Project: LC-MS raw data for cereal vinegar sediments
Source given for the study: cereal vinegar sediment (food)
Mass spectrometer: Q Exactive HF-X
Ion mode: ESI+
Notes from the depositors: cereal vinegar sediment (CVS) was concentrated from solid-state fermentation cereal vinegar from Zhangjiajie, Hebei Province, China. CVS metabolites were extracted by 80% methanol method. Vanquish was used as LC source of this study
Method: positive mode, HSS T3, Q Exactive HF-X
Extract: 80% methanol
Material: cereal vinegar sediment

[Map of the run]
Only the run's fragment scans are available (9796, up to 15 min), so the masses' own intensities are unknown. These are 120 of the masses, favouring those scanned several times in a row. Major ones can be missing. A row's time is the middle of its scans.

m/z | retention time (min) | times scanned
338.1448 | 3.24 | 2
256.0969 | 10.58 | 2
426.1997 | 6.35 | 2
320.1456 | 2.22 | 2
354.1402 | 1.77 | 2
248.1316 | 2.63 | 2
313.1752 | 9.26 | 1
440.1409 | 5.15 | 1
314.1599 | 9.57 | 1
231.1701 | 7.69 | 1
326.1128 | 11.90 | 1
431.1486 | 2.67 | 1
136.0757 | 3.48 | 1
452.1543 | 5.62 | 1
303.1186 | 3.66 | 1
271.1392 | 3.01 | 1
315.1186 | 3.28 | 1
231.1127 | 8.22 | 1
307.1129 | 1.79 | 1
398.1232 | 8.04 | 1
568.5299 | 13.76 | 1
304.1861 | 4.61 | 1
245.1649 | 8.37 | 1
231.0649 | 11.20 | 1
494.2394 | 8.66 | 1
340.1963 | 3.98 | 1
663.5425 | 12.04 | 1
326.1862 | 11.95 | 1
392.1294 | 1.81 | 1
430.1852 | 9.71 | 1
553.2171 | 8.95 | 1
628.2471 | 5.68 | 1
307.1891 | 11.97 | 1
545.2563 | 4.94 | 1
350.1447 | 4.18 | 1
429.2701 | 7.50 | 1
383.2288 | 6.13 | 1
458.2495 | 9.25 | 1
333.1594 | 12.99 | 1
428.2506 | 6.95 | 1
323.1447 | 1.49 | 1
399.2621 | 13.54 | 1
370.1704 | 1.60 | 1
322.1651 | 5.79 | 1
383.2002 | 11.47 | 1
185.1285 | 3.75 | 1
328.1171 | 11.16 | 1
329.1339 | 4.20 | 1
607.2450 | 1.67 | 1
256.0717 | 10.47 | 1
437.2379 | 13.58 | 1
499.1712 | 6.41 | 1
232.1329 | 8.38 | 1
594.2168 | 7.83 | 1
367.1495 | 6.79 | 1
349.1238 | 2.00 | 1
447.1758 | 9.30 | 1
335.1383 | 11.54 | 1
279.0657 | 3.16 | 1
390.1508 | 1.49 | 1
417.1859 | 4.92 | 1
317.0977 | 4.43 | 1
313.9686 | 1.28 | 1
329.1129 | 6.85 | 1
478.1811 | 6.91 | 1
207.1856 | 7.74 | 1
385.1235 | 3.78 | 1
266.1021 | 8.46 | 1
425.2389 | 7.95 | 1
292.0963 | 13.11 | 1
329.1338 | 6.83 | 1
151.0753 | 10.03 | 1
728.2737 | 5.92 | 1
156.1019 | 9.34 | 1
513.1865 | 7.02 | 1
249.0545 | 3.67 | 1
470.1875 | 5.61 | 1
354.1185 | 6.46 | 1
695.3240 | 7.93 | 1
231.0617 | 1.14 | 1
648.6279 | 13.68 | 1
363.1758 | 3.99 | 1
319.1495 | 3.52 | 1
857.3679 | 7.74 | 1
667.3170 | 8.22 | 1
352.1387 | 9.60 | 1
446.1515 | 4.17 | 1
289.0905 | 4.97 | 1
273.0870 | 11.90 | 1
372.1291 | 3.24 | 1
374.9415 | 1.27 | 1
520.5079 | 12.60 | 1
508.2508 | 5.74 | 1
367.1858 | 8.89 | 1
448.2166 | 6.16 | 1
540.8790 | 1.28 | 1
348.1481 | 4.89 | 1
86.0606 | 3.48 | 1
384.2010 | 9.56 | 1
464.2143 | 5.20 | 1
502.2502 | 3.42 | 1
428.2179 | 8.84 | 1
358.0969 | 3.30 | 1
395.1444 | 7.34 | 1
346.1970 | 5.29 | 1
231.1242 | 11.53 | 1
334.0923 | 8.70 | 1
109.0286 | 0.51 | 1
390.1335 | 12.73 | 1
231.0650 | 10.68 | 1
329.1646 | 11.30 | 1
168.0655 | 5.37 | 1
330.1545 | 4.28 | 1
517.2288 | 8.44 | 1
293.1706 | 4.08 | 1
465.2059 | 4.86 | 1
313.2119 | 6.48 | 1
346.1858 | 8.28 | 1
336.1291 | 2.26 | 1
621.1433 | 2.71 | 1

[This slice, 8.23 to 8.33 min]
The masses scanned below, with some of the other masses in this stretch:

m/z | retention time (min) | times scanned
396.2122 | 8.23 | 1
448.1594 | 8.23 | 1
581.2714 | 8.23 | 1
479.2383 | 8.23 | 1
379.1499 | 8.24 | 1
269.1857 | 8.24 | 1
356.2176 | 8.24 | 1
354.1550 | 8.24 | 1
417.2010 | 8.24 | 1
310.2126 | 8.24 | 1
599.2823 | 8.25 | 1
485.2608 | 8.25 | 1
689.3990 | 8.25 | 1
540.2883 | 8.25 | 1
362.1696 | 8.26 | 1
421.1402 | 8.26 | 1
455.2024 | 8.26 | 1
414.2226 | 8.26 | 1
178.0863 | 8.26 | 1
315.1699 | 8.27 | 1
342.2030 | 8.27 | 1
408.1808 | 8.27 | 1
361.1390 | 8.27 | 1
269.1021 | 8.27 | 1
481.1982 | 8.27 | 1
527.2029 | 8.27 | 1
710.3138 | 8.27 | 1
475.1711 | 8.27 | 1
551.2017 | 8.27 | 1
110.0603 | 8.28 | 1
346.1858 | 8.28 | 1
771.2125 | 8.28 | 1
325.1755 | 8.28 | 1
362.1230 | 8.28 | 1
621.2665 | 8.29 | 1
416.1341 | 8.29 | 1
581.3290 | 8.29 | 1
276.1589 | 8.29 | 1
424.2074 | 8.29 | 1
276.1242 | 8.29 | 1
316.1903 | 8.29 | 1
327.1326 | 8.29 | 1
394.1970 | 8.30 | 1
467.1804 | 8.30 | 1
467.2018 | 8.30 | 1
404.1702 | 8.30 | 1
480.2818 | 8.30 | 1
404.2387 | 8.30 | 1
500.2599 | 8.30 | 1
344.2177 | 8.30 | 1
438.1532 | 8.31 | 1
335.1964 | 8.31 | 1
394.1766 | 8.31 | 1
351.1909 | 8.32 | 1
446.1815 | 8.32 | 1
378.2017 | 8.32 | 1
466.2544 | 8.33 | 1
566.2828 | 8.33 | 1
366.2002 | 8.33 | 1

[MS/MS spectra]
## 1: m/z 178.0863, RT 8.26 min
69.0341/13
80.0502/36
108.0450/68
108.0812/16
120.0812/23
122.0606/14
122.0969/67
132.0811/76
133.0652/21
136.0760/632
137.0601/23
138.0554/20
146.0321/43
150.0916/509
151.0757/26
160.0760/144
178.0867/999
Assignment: The ion is C10H12NO2+. (p = 0.99).
Peak assignments: 80.0502 = C5H6N+ | 108.0450 = C6H6NO+ | 122.0969 = C8H12N+ | 132.0811 = C9H10N+ | 136.0760 = C8H10NO+ | 150.0916 = C9H12NO+ | 151.0757 = C9H11O2+ | 160.0760 = C10H10NO+ | 178.0867 = C10H12NO2+ precursor

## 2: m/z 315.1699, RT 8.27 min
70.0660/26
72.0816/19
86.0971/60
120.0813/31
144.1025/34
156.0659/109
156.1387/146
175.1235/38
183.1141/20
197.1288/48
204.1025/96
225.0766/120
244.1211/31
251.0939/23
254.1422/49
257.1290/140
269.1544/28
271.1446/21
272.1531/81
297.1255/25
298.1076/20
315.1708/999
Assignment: Likely formula C18H22N2O3 ([M+H]+, ion C18H23N2O3+). (p = 0.82).
Peak assignments: 70.0660 = C4H8N+ | 72.0816 = C4H10N+ | 86.0971 = C5H12N+ | 120.0813 = C8H10N+ | 144.1025 = C7H14NO2+ | 156.0659 = C7H10NO3+ | 156.1387 = C9H18NO+ | 175.1235 = C11H15N2+ | 183.1141 = C9H15N2O2+ | 197.1288 = C10H17N2O2+ | 204.1025 = C12H14NO2+ | 244.1211 = C14H16N2O2+• | 254.1422 = C16H18N2O+• | 257.1290 = C15H17N2O2+ | 271.1446 = C16H19N2O2+ | 272.1531 = C16H20N2O2+• | 315.1708 = C18H23N2O3+ precursor

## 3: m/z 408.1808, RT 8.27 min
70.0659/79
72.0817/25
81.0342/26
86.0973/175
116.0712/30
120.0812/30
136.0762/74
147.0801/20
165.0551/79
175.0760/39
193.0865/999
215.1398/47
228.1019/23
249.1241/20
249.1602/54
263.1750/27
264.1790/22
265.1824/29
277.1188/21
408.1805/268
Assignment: Ion formula probably C24H26NO5+. (p = 0.53).
Peak assignments: 70.0659 = C4H8N+ | 86.0973 = C5H12N+ | 136.0762 = C8H10NO+ | 165.0551 = C9H9O3+ | 193.0865 = C11H13O3+ | 408.1805 = C24H26NO5+ precursor

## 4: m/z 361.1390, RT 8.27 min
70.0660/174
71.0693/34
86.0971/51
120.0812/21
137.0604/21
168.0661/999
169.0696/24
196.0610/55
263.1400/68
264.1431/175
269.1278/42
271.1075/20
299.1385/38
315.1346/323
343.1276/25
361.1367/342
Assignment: The ion is C18H21N2O6+. (p = 0.94). Likely class: Carboxylic acids and derivatives.
Peak assignments: 70.0660 = C4H8N+ | 86.0971 = C5H12N+ | 168.0661 = C8H10NO3+ | 196.0610 = C9H10NO4+ | 263.1400 = C14H19N2O3+ | 315.1346 = C17H19N2O4+ | 361.1367 = C18H21N2O6+ precursor

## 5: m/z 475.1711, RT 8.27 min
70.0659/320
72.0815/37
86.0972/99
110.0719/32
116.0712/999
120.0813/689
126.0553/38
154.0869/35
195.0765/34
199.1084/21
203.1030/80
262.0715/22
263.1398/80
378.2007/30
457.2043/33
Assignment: Ranked ion formulas (unconfirmed): C23H27N2O9+ 0.56. Top candidate: [M+H]+ of C23H26N2O9. If C23H27N2O9+: assigned product ions: 263.1398 C14H19N2O3+, 203.1030 C8H15N2O4+, 120.0813 C8H10N+, 116.0712 C5H10NO2+, 86.0972 C5H12N+, 70.0659 C4H8N+.

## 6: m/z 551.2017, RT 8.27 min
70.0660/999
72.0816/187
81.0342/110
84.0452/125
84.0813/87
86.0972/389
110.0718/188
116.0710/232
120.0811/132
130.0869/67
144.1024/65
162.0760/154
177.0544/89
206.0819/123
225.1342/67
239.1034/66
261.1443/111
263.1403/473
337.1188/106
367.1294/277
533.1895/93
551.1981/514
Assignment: Small ions: 144.1024 C7H14NO2+, 130.0869 C6H12NO2+, 120.0811 C8H10N+, 116.0710 C5H10NO2+, 110.0718 C5H8N3+, 86.0972 C5H12N+, 84.0813 C5H10N+, 84.0452 C4H6NO+, 81.0342 C5H5O+, 72.0816 C4H10N+, 70.0660 C4H8N+. Commonly read as 110.0718 (histidine immonium), 86.0972 (leucine or isoleucine immonium), 70.0660 (proline immonium), though other structures fit. Ranked ion formulas (unconfirmed): C21H35N4O11S+ 0.08.

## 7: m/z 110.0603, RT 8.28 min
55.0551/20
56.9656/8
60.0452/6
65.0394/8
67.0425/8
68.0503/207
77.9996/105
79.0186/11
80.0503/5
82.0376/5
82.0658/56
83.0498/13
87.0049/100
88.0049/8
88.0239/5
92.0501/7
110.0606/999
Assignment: Ion formula probably C6H8NO+. (p = 0.55).
Peak assignments: 55.0551 = C4H7+ | 68.0503 = C4H6N+ | 79.0186 = C5H3O+ | 82.0658 = C5H8N+ | 83.0498 = C5H7O+ | 110.0606 = C6H8NO+ precursor

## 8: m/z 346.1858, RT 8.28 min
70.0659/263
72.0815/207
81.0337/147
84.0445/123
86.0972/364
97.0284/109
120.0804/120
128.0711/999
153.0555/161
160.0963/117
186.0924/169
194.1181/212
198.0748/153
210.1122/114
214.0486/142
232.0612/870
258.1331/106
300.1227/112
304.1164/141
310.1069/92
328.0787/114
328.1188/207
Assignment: Ion formula probably C16H28NO7+. The call may need more than this one scan. (p = 0.56).
Peak assignments: 81.0337 = C5H5O+ | 97.0284 = C5H5O2+ | 153.0555 = C8H9O3+ | 186.0924 = C12H12NO+ | 194.1181 = C11H16NO2+ | 214.0486 = C9H10O6+• | 300.1227 = C14H20O7+•

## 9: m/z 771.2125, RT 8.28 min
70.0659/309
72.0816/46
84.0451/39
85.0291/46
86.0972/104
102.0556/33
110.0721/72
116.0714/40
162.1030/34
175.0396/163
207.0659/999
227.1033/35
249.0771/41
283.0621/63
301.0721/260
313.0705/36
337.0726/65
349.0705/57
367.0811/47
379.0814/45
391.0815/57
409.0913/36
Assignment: Small ions: 110.0721 C5H8N3+, 86.0972 C5H12N+, 70.0659 C4H8N+. Commonly read as 70.0659 (proline immonium), though other structures fit.

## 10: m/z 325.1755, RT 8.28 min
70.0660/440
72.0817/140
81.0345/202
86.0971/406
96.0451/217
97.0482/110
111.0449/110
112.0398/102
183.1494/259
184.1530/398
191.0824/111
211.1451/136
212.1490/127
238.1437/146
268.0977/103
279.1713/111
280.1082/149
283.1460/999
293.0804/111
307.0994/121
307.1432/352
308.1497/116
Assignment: Ion formula probably C16H25N2O5+. This scan alone may not settle the call. (p = 0.88).
Peak assignments: 70.0660 = C4H8N+ | 72.0817 = C4H10N+ | 81.0345 = C5H5O+ | 86.0971 = C5H12N+ | 96.0451 = C5H6NO+ | 111.0449 = C6H7O2+ | 112.0398 = C5H6NO2+ | 183.1494 = C10H19N2O+ | 191.0824 = C10H11N2O2+ | 211.1451 = C11H19N2O2+ | 279.1713 = C15H23N2O3+ | 307.1432 = C16H21NO5+• | 308.1497 = C16H22NO5+

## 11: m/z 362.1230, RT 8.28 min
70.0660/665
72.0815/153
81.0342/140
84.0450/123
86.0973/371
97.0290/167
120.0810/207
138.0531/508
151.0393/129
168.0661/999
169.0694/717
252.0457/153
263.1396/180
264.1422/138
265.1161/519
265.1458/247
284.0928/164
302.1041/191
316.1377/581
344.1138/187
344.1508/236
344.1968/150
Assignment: Ion formula probably C18H20NO7+. (p = 0.58).
Peak assignments: 70.0660 = C4H8N+ | 72.0815 = C4H10N+ | 81.0342 = C5H5O+ | 84.0450 = C4H6NO+ | 86.0973 = C5H12N+ | 97.0290 = C5H5O2+ | 120.0810 = C8H10N+ | 151.0393 = C8H7O3+ | 168.0661 = C8H10NO3+ | 284.0928 = C16H14NO4+ | 302.1041 = C16H16NO5+ | 344.1138 = C18H18NO6+

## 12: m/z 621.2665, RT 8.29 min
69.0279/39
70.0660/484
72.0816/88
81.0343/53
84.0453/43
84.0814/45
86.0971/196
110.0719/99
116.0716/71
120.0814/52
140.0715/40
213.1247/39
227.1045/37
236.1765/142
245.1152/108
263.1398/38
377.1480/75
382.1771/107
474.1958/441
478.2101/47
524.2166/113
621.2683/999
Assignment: Small ions: 140.0715 C7H10NO2+, 120.0814 C8H10N+, 116.0716 C5H10NO2+, 110.0719 C5H8N3+, 86.0971 C5H12N+, 84.0814 C5H10N+, 84.0453 C4H6NO+, 81.0343 C5H5O+, 72.0816 C4H10N+, 70.0660 C4H8N+. Commonly read as 110.0719 (histidine immonium), 86.0971 (leucine or isoleucine immonium), 70.0660 (proline immonium), though other structures fit.

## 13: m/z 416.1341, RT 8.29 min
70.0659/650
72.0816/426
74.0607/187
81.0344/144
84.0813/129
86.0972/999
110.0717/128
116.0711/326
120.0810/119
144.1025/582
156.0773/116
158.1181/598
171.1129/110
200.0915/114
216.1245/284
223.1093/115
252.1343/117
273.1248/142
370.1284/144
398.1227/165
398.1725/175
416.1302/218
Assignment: Small ions: 158.1181 C8H16NO2+, 156.0773 C6H10N3O2+, 144.1025 C7H14NO2+, 120.0810 C8H10N+, 116.0711 C5H10NO2+, 110.0717 C5H8N3+, 86.0972 C5H12N+, 84.0813 C5H10N+, 81.0344 C5H5O+, 74.0607 C3H8NO+, 72.0816 C4H10N+, 70.0659 C4H8N+. Commonly read as 86.0972 (leucine or isoleucine immonium), 70.0659 (proline immonium), though other structures fit.

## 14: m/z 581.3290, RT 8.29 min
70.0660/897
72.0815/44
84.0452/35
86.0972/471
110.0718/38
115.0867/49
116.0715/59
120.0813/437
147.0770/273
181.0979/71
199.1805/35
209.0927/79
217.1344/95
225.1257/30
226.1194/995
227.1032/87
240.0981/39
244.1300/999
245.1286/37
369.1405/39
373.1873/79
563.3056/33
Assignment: Ion formula probably C27H45N6O8+. The call may need more than this one scan. (p = 0.58).
Peak assignments: 70.0660 = C4H8N+ | 72.0815 = C4H10N+ | 86.0972 = C5H12N+ | 115.0867 = C5H11N2O+ | 116.0715 = C5H10NO2+ | 120.0813 = C8H10N+ | 147.0770 = C5H11N2O3+ | 181.0979 = C9H13N2O2+ | 209.0927 = C10H13N2O3+ | 217.1344 = C13H17N2O+ | 226.1194 = C10H16N3O3+ | 227.1032 = C10H15N2O4+ | 244.1300 = C10H18N3O4+

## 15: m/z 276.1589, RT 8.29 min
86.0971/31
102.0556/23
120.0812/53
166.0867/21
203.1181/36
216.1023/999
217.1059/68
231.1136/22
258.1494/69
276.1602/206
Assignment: Likely formula C16H21NO3 ([M+H]+, ion C16H22NO3+). (p = 0.74).
Peak assignments: 120.0812 = C8H10N+ | 216.1023 = C13H14NO2+ | 258.1494 = C16H20NO2+ | 276.1602 = C16H22NO3+ precursor

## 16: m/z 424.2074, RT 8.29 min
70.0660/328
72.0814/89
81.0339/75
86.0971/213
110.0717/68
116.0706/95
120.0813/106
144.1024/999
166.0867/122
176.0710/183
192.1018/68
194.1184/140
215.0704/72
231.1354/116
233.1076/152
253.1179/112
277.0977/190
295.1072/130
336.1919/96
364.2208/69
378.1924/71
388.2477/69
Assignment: Likely formula C20H29N3O7 ([M+H]+, ion C20H30N3O7+). (p = 0.82).
Peak assignments: 70.0660 = C4H8N+ | 72.0814 = C4H10N+ | 81.0339 = C5H5O+ | 86.0971 = C5H12N+ | 110.0717 = C5H8N3+ | 116.0706 = C5H10NO2+ | 120.0813 = C8H10N+ | 144.1024 = C7H14NO2+ | 166.0867 = C9H12NO2+ | 176.0710 = C10H10NO2+ | 192.1018 = C11H14NO2+ | 194.1184 = C11H16NO2+ | 215.0704 = C13H11O3+ | 231.1354 = C10H19N2O4+ | 233.1076 = C16H13N2+ | 277.0977 = C17H13N2O2+ | 295.1072 = C14H17NO6+•

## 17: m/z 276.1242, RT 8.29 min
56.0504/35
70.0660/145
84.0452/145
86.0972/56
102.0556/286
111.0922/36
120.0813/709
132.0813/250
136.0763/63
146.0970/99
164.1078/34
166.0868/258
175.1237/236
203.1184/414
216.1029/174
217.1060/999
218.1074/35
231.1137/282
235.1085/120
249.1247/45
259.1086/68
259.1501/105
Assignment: Ion formula probably C15H18NO4+. This scan alone may not settle the call. Some main peaks are unassigned, so the spectrum may be mixed.

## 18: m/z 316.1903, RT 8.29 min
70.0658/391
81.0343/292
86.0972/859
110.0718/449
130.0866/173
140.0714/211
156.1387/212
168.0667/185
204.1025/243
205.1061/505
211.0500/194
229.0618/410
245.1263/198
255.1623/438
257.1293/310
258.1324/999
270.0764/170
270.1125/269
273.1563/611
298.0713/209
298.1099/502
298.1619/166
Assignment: Small ions: 168.0667 C8H10NO3+, 156.1387 C9H18NO+, 140.0714 C7H10NO2+, 130.0866 C6H12NO2+, 110.0718 C5H8N3+, 86.0972 C5H12N+, 81.0343 C5H5O+, 70.0658 C4H8N+. Commonly read as 110.0718 (histidine immonium), 86.0972 (leucine or isoleucine immonium), 70.0658 (proline immonium), though other structures fit.

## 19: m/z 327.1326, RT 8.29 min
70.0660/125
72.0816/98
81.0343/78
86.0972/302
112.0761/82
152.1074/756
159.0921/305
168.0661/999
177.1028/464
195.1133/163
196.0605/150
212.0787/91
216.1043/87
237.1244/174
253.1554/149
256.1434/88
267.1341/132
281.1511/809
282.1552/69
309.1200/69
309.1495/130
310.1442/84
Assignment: Ion formula probably C18H19N2O4+. This ion alone may not settle the call. (p = 0.61).
Peak assignments: 70.0660 = C4H8N+ | 72.0816 = C4H10N+ | 81.0343 = C5H5O+ | 86.0972 = C5H12N+ | 112.0761 = C6H10NO+ | 152.1074 = C9H14NO+ | 159.0921 = C10H11N2+ | 168.0661 = C8H10NO3+ | 177.1028 = C10H13N2O+ | 195.1133 = C10H15N2O2+ | 196.0605 = C9H10NO4+

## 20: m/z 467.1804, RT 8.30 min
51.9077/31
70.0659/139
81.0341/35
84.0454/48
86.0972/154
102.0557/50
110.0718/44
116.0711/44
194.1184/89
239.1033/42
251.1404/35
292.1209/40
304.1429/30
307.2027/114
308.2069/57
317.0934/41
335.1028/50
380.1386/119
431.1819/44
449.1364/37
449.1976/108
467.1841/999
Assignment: Small ions: 116.0711 C5H10NO2+, 110.0718 C5H8N3+, 102.0557 C4H8NO2+, 86.0972 C5H12N+, 84.0454 C4H6NO+, 81.0341 C5H5O+, 70.0659 C4H8N+. Commonly read as 110.0718 (histidine immonium), 86.0972 (leucine or isoleucine immonium), 84.0454 (glutamate or glutamine fragment), though other structures fit.

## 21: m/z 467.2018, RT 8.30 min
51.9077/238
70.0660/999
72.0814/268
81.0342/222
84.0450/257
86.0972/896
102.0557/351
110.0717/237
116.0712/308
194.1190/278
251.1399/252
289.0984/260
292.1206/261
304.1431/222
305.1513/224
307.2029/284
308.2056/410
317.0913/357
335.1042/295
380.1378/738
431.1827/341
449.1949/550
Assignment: Mass differences fit 2 H2O to 431.1827, C6H10O5 to 305.1513. Small ions: 116.0712 C5H10NO2+, 110.0717 C5H8N3+, 102.0557 C4H8NO2+, 86.0972 C5H12N+, 84.0450 C4H6NO+, 81.0342 C5H5O+, 72.0814 C4H10N+, 70.0660 C4H8N+. Commonly read as 110.0717 (histidine immonium), 86.0972 (leucine or isoleucine immonium), 84.0450 (glutamate or glutamine fragment), though other structures fit.

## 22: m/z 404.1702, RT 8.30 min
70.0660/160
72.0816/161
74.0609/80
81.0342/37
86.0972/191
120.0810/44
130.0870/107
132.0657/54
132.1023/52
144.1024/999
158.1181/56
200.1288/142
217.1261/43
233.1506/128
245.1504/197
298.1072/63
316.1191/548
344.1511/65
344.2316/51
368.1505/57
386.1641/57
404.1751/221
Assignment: Small ions: 158.1181 C8H16NO2+, 144.1024 C7H14NO2+, 132.1023 C6H14NO2+, 132.0657 C5H10NO3+, 130.0870 C6H12NO2+, 86.0972 C5H12N+, 74.0609 C3H8NO+, 72.0816 C4H10N+, 70.0660 C4H8N+. Commonly read as 86.0972 (leucine or isoleucine immonium), 70.0660 (proline immonium), though other structures fit.

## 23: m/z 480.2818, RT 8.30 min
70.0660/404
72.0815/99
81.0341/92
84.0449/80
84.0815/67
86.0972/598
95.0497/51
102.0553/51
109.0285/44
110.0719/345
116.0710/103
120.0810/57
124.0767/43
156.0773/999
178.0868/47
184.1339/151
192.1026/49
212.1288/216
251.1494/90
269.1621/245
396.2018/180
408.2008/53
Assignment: Ion formula probably C23H38N5O6+. (p = 0.56).
Peak assignments: 70.0660 = C4H8N+ | 72.0815 = C4H10N+ | 81.0341 = C5H5O+ | 84.0449 = C4H6NO+ | 84.0815 = C5H10N+ | 86.0972 = C5H12N+ | 95.0497 = C6H7O+ | 102.0553 = C4H8NO2+ | 109.0285 = C6H5O2+ | 110.0719 = C5H8N3+ | 116.0710 = C5H10NO2+ | 120.0810 = C8H10N+ | 124.0767 = C7H10NO+ | 156.0773 = C6H10N3O2+ | 178.0868 = C10H12NO2+ | 184.1339 = C10H18NO2+ | 192.1026 = C11H14NO2+ | 212.1288 = C11H18NO3+ | 251.1494 = C11H23O6+ | 269.1621 = C12H21N4O3+ | 396.2018 = C18H28N4O6+•

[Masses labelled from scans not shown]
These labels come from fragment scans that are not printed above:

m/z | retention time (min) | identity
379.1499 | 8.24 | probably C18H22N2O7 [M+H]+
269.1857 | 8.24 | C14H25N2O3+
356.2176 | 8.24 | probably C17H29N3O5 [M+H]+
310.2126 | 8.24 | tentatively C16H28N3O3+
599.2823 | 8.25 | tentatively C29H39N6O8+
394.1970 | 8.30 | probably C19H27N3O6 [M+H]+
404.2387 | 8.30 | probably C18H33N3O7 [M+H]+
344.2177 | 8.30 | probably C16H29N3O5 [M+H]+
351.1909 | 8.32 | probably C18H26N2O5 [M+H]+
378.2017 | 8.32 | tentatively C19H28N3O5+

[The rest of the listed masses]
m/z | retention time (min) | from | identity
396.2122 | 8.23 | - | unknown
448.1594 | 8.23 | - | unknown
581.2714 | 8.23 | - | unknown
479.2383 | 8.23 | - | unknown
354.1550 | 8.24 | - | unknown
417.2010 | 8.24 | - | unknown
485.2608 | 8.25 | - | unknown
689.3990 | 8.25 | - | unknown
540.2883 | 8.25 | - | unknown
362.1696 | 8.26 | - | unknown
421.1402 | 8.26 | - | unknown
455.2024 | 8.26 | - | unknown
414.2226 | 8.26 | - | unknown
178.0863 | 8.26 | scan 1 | C10H12NO2+
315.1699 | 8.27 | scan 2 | probably C18H22N2O3 [M+H]+
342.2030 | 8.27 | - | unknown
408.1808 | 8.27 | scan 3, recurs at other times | tentatively C24H26NO5+ (perhaps background, or a peak's tail)
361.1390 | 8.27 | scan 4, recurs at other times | C18H21N2O6+ (perhaps background, or a peak's tail)
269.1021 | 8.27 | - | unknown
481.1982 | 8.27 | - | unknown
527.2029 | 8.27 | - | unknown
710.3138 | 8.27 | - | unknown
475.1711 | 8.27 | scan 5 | unknown
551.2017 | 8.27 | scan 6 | unknown
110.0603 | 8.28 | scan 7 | tentatively C6H8NO+
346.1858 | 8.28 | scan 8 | tentatively C16H28NO7+
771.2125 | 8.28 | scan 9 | unknown
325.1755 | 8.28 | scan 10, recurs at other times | tentatively C16H25N2O5+ (perhaps background, or a peak's tail)
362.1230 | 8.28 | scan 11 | tentatively C18H20NO7+
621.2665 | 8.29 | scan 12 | unknown
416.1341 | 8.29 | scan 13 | unknown
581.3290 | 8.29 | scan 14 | tentatively C27H45N6O8+
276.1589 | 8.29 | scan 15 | probably C16H21NO3 [M+H]+
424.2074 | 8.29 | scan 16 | probably C20H29N3O7 [M+H]+
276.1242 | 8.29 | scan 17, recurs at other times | tentatively C15H18NO4+ (the spectrum may be mixed) (perhaps background, or a peak's tail)
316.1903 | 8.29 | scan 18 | unknown
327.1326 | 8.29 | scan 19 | tentatively C18H19N2O4+
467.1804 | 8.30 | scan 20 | unknown
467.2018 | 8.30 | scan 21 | unknown
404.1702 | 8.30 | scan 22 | unknown
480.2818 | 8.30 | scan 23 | tentatively C23H38N5O6+
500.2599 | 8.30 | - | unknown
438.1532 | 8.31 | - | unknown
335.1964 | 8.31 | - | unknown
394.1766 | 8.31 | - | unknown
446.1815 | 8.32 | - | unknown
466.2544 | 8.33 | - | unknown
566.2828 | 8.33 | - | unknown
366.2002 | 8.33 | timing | probably [M+Na]+ of the molecule that gives 344.2177 (C16H29N3O5)

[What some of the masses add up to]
- At 8.30 min, 2 masses probably come from one molecule, C16H29N3O5: 344.2177 [M+H]+ and 366.2002 [M+Na]+.